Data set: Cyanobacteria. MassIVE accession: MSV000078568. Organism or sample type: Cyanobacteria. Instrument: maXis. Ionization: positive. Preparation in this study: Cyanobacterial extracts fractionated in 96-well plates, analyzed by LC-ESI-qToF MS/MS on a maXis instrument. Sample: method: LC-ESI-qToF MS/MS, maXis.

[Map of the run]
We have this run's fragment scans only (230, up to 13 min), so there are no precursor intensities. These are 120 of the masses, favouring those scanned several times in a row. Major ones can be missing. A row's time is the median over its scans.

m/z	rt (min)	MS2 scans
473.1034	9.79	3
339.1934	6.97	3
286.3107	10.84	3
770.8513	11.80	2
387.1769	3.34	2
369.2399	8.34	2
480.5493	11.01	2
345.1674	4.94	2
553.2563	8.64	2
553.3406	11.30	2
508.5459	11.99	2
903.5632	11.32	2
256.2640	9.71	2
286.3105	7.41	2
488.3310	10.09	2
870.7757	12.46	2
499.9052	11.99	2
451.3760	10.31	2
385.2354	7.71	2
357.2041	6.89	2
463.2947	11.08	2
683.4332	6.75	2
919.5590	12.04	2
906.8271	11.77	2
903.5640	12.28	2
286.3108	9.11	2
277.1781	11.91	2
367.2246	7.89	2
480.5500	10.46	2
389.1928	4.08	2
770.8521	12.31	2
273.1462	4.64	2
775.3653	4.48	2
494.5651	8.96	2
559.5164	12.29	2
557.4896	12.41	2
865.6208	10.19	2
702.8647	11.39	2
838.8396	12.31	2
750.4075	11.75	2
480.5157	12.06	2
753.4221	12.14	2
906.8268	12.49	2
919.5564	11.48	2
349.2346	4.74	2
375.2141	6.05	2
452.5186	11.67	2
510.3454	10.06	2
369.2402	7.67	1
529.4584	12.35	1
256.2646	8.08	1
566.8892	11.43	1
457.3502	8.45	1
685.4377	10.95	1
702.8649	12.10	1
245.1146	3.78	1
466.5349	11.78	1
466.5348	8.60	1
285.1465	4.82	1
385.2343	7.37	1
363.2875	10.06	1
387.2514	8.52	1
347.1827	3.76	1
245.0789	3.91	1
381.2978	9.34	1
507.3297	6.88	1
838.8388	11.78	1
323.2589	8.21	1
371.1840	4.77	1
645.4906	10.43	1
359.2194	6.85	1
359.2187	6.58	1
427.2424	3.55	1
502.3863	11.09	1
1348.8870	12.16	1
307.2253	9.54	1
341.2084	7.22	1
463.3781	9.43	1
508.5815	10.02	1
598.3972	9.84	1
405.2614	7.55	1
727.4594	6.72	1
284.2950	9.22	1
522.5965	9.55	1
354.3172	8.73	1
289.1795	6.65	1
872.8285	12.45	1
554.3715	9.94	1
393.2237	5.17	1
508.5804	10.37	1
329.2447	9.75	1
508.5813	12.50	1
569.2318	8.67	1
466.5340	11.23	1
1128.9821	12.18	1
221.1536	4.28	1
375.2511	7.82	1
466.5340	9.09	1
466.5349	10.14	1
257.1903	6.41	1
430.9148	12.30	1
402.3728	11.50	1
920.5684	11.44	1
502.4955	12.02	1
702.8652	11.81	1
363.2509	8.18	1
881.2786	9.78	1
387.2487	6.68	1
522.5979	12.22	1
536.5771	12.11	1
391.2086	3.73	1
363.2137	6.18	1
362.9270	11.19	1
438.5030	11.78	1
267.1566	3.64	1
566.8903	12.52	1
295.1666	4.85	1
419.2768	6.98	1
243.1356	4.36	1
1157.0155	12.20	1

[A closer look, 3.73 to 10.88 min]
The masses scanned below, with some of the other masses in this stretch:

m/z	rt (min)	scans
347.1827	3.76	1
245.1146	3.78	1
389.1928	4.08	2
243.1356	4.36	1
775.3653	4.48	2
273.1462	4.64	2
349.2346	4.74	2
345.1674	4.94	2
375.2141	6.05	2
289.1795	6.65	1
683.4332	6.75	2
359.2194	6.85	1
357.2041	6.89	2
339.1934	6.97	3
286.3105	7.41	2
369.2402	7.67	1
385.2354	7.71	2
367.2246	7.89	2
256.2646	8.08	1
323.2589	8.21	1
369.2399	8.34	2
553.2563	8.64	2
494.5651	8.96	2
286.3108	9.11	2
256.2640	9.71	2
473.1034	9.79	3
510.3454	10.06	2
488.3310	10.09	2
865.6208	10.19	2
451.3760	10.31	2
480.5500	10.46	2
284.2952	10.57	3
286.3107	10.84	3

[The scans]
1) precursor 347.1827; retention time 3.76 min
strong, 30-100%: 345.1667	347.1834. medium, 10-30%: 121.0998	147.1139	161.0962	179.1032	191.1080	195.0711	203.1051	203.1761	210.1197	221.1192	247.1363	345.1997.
Best ion formula, uncertain: C18H28NaO5+. Another ion of the same compound would help confirm this.

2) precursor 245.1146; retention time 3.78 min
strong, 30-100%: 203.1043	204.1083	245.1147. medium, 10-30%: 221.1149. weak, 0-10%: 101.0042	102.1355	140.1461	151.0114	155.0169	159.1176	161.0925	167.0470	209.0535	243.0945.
Best ion formula, uncertain: C13H18NaO3+.
Peaks: 159.1176: C12H15+; 161.0925: C9H14NaO+; 203.1043: C11H16NaO2+; 245.1147: C13H18NaO3+ (precursor)

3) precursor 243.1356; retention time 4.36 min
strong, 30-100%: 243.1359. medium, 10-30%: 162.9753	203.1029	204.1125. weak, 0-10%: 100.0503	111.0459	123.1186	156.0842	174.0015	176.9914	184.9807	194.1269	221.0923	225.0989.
Best ion formula, uncertain: C14H20NaO2+. Another ion of the same compound would help confirm this.

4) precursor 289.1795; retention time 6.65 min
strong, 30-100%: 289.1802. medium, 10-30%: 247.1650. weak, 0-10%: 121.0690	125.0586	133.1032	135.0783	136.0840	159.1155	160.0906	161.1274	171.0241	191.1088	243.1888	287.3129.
Best ion formula, uncertain: C18H25O3+.

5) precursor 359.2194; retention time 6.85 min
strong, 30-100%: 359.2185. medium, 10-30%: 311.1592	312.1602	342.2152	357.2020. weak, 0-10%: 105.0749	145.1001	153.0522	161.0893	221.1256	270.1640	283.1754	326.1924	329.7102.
Best ion formula, uncertain: C20H32NaO4+. A better scan would help confirm this.

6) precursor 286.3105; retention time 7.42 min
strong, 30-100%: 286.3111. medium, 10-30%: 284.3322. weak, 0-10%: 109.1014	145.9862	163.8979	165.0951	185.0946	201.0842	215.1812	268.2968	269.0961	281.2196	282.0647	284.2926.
Best ion formula, uncertain: C18H40NO+. A better scan would help confirm this.

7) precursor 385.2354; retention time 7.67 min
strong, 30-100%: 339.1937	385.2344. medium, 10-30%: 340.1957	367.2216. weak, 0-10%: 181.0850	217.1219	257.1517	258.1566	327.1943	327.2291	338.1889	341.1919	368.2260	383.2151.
Ion C22H34NaO4+, likely [M+Na]+ of C22H34O4; structure open.
Peaks: 339.1937: C20H28NaO3+; 367.2216: C22H32NaO3+; 385.2344: C22H34NaO4+ (precursor)

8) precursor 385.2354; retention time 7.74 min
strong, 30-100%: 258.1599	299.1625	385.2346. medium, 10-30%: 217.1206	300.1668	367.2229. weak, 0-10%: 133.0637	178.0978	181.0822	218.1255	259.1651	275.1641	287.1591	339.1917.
Best ion formula, uncertain: C22H34NaO4+. A better scan would help confirm this.
Peaks: 181.0822: C8H14NaO3+; 287.1591: C16H24NaO3+; 339.1917: C20H28NaO3+; 367.2229: C22H32NaO3+; 385.2346: C22H34NaO4+ (precursor)

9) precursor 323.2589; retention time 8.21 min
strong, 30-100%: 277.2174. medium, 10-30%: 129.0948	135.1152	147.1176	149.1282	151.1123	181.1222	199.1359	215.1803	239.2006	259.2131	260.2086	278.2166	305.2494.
Best ion formula, uncertain: C20H35O3+.

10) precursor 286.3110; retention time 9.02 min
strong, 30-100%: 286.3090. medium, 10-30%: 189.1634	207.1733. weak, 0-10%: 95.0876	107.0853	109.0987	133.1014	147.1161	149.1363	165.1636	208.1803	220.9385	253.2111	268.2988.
Best ion formula, uncertain: C18H40NO+. A better scan would help confirm this.

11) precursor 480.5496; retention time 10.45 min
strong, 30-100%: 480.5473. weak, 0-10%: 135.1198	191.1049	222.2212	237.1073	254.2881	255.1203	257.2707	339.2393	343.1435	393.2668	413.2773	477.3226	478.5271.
Best ion formula, uncertain: C33H70N+. A better scan would help confirm this.

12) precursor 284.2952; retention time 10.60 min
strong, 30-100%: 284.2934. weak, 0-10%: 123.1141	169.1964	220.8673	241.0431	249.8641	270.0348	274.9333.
Best ion formula, uncertain: C18H38NO+.

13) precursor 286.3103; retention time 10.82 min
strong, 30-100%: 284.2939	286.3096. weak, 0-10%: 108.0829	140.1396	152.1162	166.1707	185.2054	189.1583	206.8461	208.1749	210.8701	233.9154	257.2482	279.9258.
Composition C18H40NO+; not identified further. A better scan would help confirm this.

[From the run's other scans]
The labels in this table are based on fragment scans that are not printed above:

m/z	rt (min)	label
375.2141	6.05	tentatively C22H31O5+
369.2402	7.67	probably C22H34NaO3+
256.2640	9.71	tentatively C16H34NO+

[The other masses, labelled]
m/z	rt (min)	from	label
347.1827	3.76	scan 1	tentatively C18H28NaO5+
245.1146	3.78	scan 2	tentatively C13H18NaO3+
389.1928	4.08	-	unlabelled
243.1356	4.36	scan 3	tentatively C14H20NaO2+
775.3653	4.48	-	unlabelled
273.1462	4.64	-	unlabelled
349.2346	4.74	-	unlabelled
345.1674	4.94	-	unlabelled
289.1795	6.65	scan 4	tentatively C18H25O3+
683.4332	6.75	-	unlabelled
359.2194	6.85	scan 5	tentatively C20H32NaO4+
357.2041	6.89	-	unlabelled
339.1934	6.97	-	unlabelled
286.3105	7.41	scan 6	tentatively C18H40NO+
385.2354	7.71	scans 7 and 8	probably C22H34O4 [M+Na]+
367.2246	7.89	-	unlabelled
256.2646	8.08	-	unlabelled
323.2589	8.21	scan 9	tentatively C20H35O3+
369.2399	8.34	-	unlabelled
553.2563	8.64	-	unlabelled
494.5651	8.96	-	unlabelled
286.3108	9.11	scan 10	tentatively C18H40NO+
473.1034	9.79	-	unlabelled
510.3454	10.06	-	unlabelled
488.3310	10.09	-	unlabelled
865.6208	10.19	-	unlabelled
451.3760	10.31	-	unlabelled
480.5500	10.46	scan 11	tentatively C33H70N+
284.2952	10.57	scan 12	tentatively C18H38NO+
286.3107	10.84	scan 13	probably C18H40NO+